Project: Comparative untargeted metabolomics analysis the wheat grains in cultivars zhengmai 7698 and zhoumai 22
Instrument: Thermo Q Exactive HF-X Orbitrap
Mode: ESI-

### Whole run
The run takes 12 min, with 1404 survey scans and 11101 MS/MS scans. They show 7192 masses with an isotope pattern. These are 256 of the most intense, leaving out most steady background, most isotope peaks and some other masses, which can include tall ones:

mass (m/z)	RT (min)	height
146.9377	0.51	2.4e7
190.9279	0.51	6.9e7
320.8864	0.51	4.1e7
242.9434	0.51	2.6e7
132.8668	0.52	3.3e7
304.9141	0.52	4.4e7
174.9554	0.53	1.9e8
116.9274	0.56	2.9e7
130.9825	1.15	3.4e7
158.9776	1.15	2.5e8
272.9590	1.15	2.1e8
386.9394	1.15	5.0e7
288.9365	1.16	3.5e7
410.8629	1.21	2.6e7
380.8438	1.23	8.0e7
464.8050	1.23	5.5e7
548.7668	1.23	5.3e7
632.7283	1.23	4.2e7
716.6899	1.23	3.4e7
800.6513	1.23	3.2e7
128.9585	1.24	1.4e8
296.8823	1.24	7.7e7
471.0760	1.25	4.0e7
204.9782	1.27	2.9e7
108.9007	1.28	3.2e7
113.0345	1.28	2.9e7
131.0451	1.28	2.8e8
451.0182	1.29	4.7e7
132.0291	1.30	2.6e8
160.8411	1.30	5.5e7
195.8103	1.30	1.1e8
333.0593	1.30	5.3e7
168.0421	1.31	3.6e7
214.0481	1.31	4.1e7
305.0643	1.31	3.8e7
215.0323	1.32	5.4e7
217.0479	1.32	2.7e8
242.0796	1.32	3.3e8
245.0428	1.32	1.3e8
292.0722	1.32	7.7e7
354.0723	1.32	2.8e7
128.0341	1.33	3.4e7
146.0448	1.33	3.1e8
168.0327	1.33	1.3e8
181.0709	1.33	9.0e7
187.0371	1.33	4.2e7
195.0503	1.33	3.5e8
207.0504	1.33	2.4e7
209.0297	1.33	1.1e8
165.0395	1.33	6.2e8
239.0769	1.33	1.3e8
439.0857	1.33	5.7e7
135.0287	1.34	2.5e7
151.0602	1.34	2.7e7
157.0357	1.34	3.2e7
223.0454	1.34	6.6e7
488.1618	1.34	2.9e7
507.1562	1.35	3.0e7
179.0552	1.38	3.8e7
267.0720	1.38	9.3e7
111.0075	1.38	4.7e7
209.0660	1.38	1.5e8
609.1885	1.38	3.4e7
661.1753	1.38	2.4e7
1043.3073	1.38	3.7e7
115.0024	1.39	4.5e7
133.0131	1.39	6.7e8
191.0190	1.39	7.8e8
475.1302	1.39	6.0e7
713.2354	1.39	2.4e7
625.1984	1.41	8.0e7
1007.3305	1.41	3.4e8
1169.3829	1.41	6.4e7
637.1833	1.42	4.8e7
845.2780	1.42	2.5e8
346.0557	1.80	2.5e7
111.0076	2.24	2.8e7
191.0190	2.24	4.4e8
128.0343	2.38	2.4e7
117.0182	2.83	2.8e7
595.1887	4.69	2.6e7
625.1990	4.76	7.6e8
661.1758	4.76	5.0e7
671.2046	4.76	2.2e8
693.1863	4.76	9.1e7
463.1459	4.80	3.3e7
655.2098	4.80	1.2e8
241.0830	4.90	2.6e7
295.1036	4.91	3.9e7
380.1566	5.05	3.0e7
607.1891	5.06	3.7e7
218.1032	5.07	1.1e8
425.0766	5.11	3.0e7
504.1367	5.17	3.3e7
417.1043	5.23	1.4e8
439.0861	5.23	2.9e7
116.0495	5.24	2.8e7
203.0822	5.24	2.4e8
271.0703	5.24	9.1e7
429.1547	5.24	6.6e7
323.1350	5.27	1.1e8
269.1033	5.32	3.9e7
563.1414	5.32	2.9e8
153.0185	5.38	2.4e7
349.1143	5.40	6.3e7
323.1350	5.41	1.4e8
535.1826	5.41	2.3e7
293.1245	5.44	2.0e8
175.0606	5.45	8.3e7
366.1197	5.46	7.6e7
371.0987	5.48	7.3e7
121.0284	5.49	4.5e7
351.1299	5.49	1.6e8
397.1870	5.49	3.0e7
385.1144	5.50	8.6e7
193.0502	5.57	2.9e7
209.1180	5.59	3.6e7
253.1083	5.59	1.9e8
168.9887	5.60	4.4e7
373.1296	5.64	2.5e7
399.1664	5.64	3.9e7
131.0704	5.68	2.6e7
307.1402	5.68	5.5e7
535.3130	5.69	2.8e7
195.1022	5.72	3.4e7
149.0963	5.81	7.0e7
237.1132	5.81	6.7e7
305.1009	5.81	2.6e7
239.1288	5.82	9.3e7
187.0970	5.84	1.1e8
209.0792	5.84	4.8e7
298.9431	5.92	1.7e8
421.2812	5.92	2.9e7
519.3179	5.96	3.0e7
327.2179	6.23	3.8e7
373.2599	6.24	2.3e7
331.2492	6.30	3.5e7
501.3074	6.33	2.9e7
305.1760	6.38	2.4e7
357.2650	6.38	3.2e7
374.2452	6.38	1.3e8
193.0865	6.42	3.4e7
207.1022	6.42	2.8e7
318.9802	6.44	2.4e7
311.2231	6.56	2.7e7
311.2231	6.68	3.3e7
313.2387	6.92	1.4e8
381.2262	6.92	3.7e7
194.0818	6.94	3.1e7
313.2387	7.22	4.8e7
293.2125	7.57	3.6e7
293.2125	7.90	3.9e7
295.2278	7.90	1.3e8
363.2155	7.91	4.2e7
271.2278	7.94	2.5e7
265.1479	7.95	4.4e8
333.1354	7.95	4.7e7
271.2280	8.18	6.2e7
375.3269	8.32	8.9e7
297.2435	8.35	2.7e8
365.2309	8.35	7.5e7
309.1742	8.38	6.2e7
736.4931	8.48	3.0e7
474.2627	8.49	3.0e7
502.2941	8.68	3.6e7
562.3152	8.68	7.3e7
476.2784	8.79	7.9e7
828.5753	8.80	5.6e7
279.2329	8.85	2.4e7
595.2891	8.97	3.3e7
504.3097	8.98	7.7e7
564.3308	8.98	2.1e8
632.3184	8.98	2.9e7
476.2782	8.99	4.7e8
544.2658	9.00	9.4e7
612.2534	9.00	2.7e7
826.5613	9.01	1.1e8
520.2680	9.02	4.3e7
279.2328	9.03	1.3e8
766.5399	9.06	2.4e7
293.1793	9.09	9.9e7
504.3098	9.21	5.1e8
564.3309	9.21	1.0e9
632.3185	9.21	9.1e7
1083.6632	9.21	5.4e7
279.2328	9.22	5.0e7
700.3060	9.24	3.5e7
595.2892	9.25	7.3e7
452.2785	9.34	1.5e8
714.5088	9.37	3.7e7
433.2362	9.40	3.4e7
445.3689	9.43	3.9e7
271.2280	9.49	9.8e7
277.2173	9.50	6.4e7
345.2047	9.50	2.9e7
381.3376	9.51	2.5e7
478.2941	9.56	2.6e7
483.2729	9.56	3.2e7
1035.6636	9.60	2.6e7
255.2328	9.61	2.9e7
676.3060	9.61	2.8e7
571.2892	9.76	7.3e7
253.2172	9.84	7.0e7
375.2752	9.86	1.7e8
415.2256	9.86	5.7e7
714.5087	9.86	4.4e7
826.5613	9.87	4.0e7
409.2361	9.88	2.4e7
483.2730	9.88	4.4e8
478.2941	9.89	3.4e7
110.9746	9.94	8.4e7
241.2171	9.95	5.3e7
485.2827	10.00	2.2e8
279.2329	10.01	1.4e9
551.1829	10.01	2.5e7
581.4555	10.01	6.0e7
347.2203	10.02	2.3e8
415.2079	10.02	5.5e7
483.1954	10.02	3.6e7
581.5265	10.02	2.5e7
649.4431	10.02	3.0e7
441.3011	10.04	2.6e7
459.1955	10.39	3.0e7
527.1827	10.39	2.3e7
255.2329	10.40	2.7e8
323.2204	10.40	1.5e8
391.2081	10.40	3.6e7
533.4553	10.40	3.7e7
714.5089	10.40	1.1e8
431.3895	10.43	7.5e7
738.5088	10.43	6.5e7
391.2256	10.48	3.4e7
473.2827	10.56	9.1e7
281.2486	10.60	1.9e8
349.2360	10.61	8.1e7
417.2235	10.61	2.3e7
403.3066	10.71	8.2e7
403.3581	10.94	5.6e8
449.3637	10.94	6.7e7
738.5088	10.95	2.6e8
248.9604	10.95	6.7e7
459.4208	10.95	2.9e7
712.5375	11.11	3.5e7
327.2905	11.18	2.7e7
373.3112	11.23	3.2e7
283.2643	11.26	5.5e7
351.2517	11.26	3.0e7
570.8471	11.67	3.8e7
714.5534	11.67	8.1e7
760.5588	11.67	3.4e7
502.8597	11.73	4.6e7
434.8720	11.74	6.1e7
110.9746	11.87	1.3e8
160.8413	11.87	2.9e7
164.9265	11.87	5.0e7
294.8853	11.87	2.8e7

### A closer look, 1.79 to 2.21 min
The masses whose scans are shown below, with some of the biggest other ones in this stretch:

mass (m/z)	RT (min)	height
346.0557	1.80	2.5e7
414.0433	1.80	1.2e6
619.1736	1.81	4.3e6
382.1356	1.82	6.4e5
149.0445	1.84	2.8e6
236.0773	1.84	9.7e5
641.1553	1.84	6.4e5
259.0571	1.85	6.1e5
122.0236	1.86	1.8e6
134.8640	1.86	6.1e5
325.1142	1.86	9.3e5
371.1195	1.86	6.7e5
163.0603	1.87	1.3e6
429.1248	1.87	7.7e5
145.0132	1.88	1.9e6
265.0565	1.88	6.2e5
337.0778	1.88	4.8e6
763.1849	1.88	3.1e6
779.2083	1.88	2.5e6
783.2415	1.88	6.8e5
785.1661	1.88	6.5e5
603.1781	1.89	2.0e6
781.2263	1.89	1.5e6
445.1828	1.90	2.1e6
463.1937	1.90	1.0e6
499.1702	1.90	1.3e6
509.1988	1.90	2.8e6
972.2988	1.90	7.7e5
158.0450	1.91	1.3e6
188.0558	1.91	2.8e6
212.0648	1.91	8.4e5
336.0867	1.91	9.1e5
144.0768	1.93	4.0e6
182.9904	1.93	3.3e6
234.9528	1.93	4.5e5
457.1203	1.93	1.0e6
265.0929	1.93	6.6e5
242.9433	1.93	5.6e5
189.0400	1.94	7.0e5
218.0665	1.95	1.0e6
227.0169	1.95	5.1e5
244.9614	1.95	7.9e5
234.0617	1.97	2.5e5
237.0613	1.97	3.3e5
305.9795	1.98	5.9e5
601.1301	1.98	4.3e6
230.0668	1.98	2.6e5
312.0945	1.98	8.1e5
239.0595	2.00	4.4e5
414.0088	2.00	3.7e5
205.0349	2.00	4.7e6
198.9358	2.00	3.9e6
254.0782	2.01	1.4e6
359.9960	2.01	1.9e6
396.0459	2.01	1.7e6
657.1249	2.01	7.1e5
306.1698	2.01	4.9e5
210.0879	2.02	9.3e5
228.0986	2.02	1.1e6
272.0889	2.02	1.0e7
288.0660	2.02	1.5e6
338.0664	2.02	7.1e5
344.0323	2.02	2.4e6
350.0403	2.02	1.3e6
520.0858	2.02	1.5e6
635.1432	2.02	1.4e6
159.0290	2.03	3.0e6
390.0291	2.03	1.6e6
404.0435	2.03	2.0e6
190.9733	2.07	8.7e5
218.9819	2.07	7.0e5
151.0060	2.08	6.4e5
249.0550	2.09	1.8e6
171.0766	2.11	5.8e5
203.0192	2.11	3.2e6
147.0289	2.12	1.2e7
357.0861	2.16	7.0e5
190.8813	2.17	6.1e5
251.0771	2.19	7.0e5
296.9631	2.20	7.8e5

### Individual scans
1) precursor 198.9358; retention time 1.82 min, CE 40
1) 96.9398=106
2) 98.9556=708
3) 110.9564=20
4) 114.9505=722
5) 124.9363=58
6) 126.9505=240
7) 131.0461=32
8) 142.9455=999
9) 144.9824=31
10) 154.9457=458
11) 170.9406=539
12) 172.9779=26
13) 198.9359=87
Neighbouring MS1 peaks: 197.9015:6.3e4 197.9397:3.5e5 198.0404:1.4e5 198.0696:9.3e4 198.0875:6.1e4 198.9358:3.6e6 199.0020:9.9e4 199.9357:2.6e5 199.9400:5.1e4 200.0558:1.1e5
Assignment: Likely inorganic or metal-containing ion. Confidence 0.80.

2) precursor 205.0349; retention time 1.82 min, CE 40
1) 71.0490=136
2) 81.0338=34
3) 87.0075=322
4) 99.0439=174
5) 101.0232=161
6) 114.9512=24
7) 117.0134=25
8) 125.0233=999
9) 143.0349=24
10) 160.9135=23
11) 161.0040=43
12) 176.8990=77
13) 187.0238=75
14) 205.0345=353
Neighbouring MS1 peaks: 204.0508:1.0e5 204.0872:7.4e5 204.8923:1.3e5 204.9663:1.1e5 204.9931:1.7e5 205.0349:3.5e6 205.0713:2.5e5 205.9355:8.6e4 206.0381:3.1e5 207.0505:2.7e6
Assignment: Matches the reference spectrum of 2-methylcitrate. Formula C7H10O7, ion [M-H]-, structure CC(C(=O)O)C(O)(CC(=O)O)C(=O)O. Stereochemistry is not determined.
Assigned peaks: m/z 205.0345 C7H9O7- (precursor) | m/z 187.0238 C7H7O6- loss of H2O | m/z 125.0233 C6H5O3- loss of CH4O4 | m/z 101.0232 C4H5O3- | m/z 99.0439 C5H7O2- | m/z 87.0075 C3H3O3- | m/z 81.0338 C5H5O- | m/z 71.0490 C4H7O-

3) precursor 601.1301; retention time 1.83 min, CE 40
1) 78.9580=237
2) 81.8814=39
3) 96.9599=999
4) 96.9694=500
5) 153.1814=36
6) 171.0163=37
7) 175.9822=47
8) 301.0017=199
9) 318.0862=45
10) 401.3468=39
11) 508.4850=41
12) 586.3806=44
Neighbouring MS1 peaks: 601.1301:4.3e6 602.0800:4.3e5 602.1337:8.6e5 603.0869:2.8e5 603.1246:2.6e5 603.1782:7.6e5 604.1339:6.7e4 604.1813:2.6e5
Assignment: Likely inorganic or metal-containing ion. Confidence 0.80.

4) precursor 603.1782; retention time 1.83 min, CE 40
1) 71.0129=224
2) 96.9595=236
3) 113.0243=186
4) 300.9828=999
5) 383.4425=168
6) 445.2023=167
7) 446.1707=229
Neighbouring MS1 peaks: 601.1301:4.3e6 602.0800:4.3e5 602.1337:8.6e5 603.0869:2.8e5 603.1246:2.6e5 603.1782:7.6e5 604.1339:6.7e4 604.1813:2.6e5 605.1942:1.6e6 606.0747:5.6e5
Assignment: Ion formula probably C22H35O19-. A better scan would help confirm this. Confidence 0.80.
Possible structures for C22H36O19 [M-H]- (probability): 0.19 COC1C(C(=O)O)OC(OC2C(OC3COC(O)C(O)C3O)OCC(OC3OCC(O)C(O)C3O)C2O)C(O)C1O | 0.13 alpha-GlcpA4Me-(1->2)-Xylp-(1->4)-Xylp-(1->4)-Xylp, COC1C(C(=O)O)OC(OC2C(OC3COC(OC4COC(O)C(O)C4O)C(O)C3O)OCC(O)C2O)C(O)C1O | 0.04 O=C(O)C(=O)CC1OC(CO)C(O)C1OC1OC(C(O)CO)C(O)C(OC2OC(C(O)CO)C(O)C(O)C2O)C1O | 0.64 none of these
Assigned peaks: m/z 113.0243 C5H5O3- | m/z 71.0129 C3H3O2-

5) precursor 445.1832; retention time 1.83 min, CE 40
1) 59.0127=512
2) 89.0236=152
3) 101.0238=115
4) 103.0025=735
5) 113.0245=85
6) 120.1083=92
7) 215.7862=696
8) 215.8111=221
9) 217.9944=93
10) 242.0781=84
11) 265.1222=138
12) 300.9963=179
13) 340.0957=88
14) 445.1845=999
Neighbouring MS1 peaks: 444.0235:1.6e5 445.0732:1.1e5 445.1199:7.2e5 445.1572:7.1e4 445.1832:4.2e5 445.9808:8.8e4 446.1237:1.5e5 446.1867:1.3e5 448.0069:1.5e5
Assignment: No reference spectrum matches. No formula scored well. The spectrum may be mixed.

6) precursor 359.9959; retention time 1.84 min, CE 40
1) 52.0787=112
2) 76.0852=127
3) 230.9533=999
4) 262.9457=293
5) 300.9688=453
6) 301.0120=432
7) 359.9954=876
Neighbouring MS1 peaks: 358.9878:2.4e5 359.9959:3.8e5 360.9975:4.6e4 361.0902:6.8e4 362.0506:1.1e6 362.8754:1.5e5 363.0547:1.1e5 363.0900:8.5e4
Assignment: Likely inorganic or metal-containing ion. Confidence 0.80.

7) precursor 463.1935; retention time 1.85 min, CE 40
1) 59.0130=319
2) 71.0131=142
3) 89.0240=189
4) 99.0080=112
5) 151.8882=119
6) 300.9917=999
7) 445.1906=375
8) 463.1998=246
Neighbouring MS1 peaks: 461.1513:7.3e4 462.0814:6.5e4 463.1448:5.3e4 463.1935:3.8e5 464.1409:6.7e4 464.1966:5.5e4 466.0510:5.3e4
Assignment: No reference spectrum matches. No formula scored well.

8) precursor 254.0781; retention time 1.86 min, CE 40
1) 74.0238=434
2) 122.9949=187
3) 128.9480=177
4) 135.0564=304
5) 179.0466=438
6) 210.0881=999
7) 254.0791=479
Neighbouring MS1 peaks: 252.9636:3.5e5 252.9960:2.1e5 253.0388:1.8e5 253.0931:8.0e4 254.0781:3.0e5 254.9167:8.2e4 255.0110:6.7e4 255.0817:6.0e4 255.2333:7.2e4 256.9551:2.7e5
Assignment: Ion formula probably C10H12N3O5-.

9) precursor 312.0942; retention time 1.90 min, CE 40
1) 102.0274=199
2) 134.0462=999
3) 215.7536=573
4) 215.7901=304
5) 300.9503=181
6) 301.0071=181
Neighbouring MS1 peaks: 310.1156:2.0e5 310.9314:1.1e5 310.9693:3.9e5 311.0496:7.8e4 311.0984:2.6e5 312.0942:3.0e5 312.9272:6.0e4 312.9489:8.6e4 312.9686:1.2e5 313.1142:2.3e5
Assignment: The ion is C11H14N5O6-. A better scan would help confirm this. Some main peaks are unassigned, so the spectrum may be mixed.

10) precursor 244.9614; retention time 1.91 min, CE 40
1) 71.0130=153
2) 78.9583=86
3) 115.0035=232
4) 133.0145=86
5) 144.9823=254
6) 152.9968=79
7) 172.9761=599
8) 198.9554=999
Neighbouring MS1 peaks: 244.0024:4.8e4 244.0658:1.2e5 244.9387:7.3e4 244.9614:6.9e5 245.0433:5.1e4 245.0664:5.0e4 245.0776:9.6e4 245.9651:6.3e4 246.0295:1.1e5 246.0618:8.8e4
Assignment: Likely inorganic or metal-containing ion. Confidence 0.80.

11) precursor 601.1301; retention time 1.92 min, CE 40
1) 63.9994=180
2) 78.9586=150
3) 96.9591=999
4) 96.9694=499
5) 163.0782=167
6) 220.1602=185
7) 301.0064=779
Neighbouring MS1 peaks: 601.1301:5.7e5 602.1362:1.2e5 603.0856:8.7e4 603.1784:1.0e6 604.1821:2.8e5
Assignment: Likely inorganic or metal-containing ion. Confidence 0.80.

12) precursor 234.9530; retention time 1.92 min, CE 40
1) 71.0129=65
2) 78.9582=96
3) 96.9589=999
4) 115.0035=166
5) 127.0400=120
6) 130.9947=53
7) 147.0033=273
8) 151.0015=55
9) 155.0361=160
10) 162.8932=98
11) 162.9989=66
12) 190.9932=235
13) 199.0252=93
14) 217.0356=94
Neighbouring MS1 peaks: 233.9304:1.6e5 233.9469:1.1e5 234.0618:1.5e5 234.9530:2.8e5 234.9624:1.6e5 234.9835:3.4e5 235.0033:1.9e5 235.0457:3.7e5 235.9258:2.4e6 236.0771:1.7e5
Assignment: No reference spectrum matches. No formula scored well. The spectrum may be mixed.

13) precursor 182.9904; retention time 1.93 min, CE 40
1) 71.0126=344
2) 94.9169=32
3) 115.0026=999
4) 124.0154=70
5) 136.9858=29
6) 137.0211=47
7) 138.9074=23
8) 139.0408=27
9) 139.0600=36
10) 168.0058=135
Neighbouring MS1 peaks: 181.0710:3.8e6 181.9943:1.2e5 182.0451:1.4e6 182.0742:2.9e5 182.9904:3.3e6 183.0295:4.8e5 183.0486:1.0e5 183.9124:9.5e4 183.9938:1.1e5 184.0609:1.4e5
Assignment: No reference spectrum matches. No formula scored well.

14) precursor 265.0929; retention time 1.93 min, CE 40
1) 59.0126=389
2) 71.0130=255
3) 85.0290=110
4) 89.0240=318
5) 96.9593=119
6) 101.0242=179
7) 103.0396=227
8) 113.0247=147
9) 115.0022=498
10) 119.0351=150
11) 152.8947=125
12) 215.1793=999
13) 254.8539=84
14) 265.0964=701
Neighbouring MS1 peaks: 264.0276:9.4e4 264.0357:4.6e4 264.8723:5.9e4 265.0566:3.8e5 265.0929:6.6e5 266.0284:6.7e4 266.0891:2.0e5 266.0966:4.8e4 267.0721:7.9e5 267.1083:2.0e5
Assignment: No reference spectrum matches. No formula scored well. Neutral losses: C6H10O4 to 119.0351, C6H10O5 to 103.0396, C6H12O6 to 85.0290.

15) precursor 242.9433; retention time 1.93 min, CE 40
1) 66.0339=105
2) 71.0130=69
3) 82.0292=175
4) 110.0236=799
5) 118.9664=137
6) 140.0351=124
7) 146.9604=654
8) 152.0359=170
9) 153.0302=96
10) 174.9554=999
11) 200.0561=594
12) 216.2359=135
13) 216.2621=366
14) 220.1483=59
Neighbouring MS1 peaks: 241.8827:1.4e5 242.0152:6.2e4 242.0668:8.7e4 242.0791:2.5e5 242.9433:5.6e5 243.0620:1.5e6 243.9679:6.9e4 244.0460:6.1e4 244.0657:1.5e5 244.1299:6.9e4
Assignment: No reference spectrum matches. No formula scored well. The spectrum may be mixed.

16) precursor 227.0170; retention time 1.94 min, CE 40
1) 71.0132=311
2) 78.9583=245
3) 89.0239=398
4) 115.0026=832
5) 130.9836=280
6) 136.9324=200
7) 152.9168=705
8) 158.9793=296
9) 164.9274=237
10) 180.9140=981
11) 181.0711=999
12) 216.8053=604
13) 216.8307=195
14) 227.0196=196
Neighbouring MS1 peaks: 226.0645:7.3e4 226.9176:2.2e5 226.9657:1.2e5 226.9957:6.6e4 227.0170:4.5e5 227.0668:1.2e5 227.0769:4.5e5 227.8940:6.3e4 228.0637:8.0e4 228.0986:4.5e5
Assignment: The ion is C7H8NaO7-. Another ion of the same compound would help confirm this. Some main peaks are unassigned, so the spectrum may be mixed. The spectrum may be mixed.

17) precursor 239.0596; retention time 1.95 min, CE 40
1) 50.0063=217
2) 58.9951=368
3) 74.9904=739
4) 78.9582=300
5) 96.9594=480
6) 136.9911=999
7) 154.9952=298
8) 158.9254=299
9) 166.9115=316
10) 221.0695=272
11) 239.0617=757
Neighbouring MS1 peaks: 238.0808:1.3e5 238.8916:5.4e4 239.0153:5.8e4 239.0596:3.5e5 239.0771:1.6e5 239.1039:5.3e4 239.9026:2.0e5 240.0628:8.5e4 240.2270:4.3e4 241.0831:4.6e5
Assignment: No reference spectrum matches. No formula scored well. Neutral losses: C6H12O6 to 58.9951.

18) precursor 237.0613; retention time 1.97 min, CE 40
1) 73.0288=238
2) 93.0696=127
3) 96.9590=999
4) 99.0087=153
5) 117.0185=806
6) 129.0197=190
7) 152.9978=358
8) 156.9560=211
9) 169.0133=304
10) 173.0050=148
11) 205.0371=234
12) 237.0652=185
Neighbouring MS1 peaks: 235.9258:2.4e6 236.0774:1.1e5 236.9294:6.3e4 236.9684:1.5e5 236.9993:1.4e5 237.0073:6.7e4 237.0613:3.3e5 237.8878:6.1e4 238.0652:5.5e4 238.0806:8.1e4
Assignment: Ion formula probably C8H13O8-. Another ion of the same compound would help confirm this. The spectrum may be mixed.

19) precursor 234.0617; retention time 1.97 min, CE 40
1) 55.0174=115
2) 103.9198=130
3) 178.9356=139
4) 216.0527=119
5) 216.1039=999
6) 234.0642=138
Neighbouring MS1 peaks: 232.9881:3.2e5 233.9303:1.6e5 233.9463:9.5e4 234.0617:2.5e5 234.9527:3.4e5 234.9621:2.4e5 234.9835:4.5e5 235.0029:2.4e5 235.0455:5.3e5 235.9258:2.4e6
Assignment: Ion formula probably C8H12NO7-. A better scan would help confirm this. Some main peaks are unassigned, so the spectrum may be mixed. The spectrum may be mixed.

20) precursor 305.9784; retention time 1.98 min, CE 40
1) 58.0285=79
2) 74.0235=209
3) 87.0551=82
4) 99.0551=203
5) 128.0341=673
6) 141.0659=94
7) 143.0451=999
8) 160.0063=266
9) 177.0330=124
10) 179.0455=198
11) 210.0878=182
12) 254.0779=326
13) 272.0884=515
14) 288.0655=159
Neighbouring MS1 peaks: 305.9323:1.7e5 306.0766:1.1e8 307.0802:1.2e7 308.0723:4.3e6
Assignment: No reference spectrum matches. No formula scored well. The spectrum may be mixed.

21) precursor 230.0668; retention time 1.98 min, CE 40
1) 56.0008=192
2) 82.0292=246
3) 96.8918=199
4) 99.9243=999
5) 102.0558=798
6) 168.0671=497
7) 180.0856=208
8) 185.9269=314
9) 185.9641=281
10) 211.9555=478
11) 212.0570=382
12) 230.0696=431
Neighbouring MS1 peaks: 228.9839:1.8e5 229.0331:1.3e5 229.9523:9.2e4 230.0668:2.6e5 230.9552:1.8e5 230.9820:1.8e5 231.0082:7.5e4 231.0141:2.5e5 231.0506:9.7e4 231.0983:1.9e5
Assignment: Ion formula probably C9H12NO6-. A better scan would help confirm this.

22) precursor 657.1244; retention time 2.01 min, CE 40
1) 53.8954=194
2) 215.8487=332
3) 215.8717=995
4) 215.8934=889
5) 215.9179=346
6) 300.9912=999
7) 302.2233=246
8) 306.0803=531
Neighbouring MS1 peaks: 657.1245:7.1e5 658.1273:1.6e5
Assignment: Likely inorganic or metal-containing ion. Confidence 0.65.

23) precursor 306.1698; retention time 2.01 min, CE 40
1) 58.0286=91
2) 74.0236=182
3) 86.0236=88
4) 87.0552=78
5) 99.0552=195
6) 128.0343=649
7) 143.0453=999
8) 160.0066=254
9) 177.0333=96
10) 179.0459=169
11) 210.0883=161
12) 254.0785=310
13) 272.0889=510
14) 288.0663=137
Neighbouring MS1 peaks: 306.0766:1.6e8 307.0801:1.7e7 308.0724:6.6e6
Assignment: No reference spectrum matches. No formula scored well. The spectrum may be mixed.

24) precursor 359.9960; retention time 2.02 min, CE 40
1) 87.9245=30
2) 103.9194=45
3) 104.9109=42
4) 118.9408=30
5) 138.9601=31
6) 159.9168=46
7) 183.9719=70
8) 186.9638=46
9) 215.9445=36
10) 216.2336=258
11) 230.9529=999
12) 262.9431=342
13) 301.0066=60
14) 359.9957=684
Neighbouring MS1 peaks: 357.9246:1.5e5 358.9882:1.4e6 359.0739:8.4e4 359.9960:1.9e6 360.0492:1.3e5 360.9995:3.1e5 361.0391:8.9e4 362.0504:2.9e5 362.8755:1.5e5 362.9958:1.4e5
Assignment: Likely inorganic or metal-containing ion. Confidence 0.80.

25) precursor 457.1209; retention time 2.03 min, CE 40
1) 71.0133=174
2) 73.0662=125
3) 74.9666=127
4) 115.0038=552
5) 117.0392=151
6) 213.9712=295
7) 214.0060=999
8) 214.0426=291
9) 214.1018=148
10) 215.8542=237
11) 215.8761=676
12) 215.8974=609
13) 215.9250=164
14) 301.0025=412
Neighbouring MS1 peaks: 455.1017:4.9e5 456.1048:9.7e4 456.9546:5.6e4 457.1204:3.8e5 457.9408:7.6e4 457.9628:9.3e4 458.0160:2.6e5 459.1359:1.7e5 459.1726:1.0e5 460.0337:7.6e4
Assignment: The ion is C16H25O15-. A better scan would help confirm this. Some main peaks are unassigned, so the spectrum may be mixed.

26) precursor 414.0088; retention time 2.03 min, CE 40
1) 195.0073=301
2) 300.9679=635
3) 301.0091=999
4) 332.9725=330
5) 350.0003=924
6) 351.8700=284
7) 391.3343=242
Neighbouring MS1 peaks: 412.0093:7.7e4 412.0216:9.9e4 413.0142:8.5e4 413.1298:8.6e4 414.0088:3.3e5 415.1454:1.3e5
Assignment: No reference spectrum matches. Candidate ion formulas, none certain: C18H13BrN3O4- 0.11.

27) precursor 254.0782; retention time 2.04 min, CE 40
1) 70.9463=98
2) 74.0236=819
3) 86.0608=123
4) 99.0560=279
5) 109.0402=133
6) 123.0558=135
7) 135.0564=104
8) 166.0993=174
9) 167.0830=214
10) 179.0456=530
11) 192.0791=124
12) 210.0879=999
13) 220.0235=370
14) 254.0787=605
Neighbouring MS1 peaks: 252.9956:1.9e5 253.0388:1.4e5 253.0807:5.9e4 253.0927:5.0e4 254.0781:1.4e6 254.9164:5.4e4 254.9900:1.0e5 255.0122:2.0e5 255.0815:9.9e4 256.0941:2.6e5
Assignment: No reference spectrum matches. No formula scored well. Neutral losses: CO2 to 210.0879, C2H5NO2 to 179.0456.

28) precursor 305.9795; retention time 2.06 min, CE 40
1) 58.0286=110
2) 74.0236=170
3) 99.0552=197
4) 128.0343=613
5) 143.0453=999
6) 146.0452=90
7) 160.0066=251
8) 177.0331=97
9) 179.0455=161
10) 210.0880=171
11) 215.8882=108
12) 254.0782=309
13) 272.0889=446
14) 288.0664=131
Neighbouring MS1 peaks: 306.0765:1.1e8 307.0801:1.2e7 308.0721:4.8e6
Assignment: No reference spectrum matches. No formula scored well. The spectrum may be mixed.

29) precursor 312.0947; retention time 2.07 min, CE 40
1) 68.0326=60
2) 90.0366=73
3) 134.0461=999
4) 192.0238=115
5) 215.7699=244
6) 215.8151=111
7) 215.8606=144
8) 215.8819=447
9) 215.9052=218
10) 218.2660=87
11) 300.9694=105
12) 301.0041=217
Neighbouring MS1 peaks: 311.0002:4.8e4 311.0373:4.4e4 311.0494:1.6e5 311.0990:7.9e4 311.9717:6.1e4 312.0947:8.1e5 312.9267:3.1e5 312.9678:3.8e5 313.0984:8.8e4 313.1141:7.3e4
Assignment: Ion formula probably C11H14N5O6-. Some main peaks are unassigned, so the spectrum may be mixed.

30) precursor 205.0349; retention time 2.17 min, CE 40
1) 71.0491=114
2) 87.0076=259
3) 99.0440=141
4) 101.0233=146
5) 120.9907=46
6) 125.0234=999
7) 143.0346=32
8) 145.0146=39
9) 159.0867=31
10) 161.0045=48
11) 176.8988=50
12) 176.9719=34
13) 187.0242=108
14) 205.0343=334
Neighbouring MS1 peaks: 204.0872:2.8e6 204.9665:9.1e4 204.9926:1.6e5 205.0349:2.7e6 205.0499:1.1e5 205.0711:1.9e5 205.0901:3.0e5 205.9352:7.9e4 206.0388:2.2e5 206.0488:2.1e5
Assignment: [M-H]- of C7H10O7. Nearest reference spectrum 2-methylcitrate, CC(C(=O)O)C(O)(CC(=O)O)C(=O)O; the fit is partial, so an isomer is as likely.
Assigned peaks: m/z 205.0343 C7H9O7- (precursor) | m/z 187.0242 C7H7O6- loss of H2O | m/z 143.0346 C6H7O4- loss of CH2O3 | m/z 125.0234 C6H5O3- loss of CH4O4 | m/z 101.0233 C4H5O3- | m/z 99.0440 C5H7O2- | m/z 87.0076 C3H3O3- | m/z 71.0491 C4H7O-

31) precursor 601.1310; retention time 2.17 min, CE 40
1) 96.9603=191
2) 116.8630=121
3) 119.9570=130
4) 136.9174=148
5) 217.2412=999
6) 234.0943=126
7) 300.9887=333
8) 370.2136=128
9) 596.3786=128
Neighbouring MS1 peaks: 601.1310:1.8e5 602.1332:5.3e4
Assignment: Likely inorganic or metal-containing ion. A better scan would help confirm this. Confidence 0.78.

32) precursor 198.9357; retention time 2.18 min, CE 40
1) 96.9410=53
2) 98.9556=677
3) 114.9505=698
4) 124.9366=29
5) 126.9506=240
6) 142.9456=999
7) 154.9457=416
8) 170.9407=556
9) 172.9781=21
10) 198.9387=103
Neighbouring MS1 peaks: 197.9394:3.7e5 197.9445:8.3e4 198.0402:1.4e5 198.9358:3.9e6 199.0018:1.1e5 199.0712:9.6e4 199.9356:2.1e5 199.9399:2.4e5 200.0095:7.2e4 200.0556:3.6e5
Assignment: Likely inorganic or metal-containing ion. Confidence 0.80.

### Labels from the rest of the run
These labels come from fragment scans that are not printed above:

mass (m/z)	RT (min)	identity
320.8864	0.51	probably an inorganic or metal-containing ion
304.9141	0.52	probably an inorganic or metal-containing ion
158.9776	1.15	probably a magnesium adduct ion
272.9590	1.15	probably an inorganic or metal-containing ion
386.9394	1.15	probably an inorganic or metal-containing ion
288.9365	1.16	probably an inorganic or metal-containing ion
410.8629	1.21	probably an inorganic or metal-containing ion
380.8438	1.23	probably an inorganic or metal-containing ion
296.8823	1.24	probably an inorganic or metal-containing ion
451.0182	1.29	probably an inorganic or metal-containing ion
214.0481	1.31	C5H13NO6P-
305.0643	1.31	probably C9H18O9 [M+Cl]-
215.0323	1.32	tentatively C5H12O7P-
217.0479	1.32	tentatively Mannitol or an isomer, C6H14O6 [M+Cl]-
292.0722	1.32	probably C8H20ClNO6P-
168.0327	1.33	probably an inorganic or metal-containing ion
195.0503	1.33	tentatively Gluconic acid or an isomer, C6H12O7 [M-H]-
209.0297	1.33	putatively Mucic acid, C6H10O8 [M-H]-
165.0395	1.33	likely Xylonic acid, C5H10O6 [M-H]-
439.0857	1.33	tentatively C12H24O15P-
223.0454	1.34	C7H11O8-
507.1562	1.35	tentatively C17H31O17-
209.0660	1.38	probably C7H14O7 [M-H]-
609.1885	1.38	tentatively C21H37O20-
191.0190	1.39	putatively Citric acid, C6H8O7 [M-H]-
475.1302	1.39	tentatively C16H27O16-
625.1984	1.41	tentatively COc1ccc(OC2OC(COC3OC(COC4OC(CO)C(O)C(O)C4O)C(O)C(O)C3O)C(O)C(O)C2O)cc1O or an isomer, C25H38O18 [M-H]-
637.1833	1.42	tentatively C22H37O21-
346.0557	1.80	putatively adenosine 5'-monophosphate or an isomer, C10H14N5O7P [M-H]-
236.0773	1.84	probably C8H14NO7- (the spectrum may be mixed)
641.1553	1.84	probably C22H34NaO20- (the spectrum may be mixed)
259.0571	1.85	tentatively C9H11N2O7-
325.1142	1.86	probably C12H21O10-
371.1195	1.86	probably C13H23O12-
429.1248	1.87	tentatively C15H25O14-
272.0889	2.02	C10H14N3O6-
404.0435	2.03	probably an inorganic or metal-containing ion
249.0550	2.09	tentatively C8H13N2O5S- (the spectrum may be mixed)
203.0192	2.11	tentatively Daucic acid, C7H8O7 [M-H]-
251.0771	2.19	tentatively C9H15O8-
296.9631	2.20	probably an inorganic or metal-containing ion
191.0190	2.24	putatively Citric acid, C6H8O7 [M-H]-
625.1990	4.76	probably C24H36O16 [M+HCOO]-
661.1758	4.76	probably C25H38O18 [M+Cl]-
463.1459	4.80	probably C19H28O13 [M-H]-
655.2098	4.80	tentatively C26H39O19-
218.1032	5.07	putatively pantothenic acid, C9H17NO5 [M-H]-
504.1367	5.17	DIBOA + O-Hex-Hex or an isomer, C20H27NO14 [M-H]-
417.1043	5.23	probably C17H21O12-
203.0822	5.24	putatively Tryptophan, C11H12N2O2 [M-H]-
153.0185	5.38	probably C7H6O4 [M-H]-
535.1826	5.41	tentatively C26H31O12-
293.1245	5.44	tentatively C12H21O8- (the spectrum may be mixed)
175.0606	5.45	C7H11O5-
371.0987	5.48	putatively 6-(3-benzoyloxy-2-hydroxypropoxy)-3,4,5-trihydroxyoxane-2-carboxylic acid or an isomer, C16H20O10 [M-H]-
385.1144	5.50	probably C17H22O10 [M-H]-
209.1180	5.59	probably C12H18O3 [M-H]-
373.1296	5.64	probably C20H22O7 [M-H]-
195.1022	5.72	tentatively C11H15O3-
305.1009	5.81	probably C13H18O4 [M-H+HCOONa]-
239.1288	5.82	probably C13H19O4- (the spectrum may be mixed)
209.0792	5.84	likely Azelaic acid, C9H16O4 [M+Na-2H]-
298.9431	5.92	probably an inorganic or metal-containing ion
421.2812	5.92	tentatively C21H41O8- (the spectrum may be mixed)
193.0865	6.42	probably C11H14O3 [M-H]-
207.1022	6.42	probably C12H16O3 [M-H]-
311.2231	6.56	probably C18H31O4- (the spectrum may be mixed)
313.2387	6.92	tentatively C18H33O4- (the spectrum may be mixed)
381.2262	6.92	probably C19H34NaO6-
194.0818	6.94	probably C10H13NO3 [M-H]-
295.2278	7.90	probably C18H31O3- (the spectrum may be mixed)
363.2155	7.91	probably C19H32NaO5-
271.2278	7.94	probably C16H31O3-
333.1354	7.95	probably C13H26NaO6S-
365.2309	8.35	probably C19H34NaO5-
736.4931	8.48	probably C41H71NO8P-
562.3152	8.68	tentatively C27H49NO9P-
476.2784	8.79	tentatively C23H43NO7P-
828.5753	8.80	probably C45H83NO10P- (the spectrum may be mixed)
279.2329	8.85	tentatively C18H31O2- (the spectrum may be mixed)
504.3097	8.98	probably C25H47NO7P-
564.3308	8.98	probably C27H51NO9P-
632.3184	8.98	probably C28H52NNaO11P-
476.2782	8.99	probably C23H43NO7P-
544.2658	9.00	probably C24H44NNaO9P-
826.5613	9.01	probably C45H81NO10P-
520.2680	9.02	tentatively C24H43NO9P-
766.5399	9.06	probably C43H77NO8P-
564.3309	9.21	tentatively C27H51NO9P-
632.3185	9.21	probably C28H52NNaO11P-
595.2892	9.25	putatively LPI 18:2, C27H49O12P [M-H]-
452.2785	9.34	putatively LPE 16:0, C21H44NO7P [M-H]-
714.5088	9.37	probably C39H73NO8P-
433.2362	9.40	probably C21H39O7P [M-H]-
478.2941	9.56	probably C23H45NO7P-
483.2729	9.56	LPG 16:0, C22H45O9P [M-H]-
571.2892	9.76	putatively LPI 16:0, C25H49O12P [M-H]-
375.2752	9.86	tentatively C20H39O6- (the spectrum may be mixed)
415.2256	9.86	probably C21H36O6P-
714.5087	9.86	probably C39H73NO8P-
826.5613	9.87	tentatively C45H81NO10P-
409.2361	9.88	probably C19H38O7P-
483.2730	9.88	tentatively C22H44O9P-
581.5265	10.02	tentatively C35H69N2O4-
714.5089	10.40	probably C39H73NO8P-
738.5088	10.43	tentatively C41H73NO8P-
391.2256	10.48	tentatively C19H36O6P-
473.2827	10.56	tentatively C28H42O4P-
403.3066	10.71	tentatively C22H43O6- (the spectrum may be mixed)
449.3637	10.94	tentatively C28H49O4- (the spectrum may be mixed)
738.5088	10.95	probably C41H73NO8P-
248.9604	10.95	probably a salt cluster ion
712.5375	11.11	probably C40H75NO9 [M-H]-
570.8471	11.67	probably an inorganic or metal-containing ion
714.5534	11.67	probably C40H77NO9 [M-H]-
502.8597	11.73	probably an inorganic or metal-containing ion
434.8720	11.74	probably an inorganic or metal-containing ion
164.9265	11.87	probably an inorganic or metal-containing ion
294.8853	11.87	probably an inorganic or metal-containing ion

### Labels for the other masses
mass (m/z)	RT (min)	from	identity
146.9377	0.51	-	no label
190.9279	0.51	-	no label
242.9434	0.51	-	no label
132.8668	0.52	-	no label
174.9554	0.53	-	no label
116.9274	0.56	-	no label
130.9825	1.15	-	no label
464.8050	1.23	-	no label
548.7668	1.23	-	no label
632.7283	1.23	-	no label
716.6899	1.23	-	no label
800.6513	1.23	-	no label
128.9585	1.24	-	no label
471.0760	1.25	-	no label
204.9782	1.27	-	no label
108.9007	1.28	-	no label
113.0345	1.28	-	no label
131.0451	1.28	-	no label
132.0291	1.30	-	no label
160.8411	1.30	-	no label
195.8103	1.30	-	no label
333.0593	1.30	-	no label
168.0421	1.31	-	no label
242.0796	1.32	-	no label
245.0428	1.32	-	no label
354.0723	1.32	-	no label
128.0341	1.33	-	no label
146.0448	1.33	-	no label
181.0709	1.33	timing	probably [M-H]- of the molecule that gives 217.0479 (tentatively Mannitol or an isomer)
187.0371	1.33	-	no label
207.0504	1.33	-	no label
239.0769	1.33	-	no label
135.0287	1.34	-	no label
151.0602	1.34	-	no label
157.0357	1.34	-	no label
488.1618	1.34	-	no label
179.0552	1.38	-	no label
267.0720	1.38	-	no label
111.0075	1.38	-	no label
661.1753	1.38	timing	probably [M+Cl]- of the molecule that gives 625.1984 (C25H38O18)
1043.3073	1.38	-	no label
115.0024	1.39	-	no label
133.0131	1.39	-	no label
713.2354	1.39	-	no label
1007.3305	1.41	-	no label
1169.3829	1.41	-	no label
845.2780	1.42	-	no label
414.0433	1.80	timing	probably [M-H+HCOONa]- of the molecule that gives 346.0557 (putatively adenosine 5'-monophosphate or an isomer)
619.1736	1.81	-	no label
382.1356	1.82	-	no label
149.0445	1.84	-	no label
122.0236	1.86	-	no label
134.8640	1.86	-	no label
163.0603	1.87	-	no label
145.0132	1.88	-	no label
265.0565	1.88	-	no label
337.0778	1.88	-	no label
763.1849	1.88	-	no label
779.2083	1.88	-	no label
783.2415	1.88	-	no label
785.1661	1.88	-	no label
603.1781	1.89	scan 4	tentatively C22H35O19-
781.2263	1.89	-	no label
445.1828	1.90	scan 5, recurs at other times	no label (perhaps background, or a peak's tail)
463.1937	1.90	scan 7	no label
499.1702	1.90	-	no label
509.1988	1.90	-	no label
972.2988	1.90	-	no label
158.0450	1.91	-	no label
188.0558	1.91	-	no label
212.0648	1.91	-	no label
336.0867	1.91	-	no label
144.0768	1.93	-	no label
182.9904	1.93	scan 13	no label
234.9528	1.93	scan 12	no label
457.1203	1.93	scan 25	probably C16H25O15- (the spectrum may be mixed)
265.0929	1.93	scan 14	no label
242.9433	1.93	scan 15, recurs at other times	no label (perhaps background, or a peak's tail)
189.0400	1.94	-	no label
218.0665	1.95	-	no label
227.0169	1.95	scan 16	probably C7H8NaO7- (the spectrum may be mixed)
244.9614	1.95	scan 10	probably an inorganic or metal-containing ion
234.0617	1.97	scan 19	tentatively C8H12NO7- (the spectrum may be mixed)
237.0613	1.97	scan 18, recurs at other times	tentatively C8H13O8- (the spectrum may be mixed) (perhaps background, or a peak's tail)
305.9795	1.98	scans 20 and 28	no label
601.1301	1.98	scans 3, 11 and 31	probably an inorganic or metal-containing ion
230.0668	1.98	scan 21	tentatively C9H12NO6-
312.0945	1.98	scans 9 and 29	probably C11H14N5O6- (the spectrum may be mixed)
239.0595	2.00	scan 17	no label
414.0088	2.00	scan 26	no label
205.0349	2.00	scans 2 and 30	putatively 2-methylcitrate, C7H10O7 [M-H]-
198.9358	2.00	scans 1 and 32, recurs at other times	probably an inorganic or metal-containing ion (perhaps background, or a peak's tail)
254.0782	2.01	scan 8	tentatively C10H12N3O5-
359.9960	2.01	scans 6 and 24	probably an inorganic or metal-containing ion
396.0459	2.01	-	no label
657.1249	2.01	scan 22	probably an inorganic or metal-containing ion
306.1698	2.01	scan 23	no label
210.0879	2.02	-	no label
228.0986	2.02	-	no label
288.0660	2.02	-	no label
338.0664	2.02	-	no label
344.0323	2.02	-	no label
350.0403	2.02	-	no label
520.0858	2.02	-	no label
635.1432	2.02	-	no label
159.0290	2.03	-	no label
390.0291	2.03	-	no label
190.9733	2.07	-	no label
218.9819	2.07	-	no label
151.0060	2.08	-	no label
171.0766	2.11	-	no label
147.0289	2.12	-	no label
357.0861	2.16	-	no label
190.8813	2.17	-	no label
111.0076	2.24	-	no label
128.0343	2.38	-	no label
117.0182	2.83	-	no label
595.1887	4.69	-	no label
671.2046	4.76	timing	probably [M+HCOO]- of the molecule that gives 661.1758 (C25H38O18)
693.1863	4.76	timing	probably [M+HCOO+HCOONa]- of the molecule that gives 625.1990 (C24H36O16)
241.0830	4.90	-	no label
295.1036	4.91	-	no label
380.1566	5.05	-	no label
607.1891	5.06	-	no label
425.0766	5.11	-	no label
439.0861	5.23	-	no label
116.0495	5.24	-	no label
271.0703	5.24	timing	probably [M-H+HCOONa]- of the molecule that gives 203.0822 (putatively Tryptophan)
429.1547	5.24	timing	probably [2M+Na-2H]- of the molecule that gives 203.0822 (putatively Tryptophan)
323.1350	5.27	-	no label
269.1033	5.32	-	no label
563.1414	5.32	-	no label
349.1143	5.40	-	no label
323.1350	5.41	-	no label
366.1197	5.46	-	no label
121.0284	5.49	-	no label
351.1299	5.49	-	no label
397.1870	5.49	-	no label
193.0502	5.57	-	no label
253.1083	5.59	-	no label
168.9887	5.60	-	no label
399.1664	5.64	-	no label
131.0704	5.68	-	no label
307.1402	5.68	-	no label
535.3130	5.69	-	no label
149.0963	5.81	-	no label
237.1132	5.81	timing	probably [M-H]- of the molecule that gives 305.1009 (C13H18O4)
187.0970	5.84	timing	probably [M-H]- of the molecule that gives 209.0792 (likely Azelaic acid)
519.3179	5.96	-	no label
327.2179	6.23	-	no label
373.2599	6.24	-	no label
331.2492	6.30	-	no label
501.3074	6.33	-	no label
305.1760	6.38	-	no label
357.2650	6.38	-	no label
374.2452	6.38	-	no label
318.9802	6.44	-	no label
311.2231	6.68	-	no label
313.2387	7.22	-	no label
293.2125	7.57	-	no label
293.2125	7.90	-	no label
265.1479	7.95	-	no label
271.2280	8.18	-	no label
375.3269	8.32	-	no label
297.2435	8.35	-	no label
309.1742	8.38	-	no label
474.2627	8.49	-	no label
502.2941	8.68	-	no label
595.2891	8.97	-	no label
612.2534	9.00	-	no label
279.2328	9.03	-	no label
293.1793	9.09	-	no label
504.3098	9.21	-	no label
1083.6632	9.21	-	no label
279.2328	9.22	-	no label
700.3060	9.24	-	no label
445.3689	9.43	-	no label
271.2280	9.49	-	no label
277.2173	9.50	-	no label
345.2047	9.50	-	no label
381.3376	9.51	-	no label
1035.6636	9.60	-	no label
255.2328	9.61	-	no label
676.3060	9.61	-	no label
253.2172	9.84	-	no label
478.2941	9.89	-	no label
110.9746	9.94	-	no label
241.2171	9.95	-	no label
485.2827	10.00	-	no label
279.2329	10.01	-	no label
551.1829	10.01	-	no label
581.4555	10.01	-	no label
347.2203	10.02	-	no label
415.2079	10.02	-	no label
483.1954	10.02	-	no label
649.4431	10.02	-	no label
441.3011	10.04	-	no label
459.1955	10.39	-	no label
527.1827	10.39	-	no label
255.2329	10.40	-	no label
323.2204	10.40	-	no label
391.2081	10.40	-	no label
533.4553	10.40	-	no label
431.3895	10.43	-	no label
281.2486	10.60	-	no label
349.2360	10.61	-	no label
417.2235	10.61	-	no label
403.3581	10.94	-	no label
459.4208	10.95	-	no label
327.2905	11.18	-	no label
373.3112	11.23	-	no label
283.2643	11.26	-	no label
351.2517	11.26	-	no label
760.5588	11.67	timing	probably [M+HCOO]- of the molecule that gives 714.5534 (C40H77NO9)
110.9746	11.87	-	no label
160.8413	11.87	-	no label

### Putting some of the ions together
- At 1.32 min, 2 masses probably come from one molecule, tentatively Mannitol or an isomer (C6H14O6): 217.0479 [M+Cl]- and 181.0709 [M-H]-.
- At 1.41 min, 2 masses probably come from one molecule, tentatively COc1ccc(OC2OC(COC3OC(COC4OC(CO)C(O)C(O)C4O)C(O)C(O)C3O)C(O)C(O)C2O)cc1O or an isomer (C25H38O18): 625.1984 [M-H]- and 661.1753 [M+Cl]-.
- At 1.80 min, 2 masses probably come from one molecule, putatively adenosine 5'-monophosphate or an isomer (C10H14N5O7P): 346.0557 [M-H]- and 414.0433 [M-H+HCOONa]-.
- At 4.76 min, 2 masses probably come from one molecule, C24H36O16: 625.1990 [M+HCOO]- and 693.1863 [M+HCOO+HCOONa]-.
- At 4.76 min, 2 masses probably come from one molecule, C25H38O18: 661.1758 [M+Cl]- and 671.2046 [M+HCOO]-.
- At 5.24 min, 3 masses probably come from one molecule, putatively Tryptophan (C11H12N2O2): 203.0822 [M-H]-, 271.0703 [M-H+HCOONa]- and 429.1547 [2M+Na-2H]-.
- At 5.81 min, 2 masses probably come from one molecule, C13H18O4: 305.1009 [M-H+HCOONa]- and 237.1132 [M-H]-.
- At 5.84 min, 2 masses probably come from one molecule, likely Azelaic acid (C9H16O4): 209.0792 [M+Na-2H]- and 187.0970 [M-H]-.
- At 11.67 min, 2 masses probably come from one molecule, C40H77NO9: 714.5534 [M-H]- and 760.5588 [M+HCOO]-.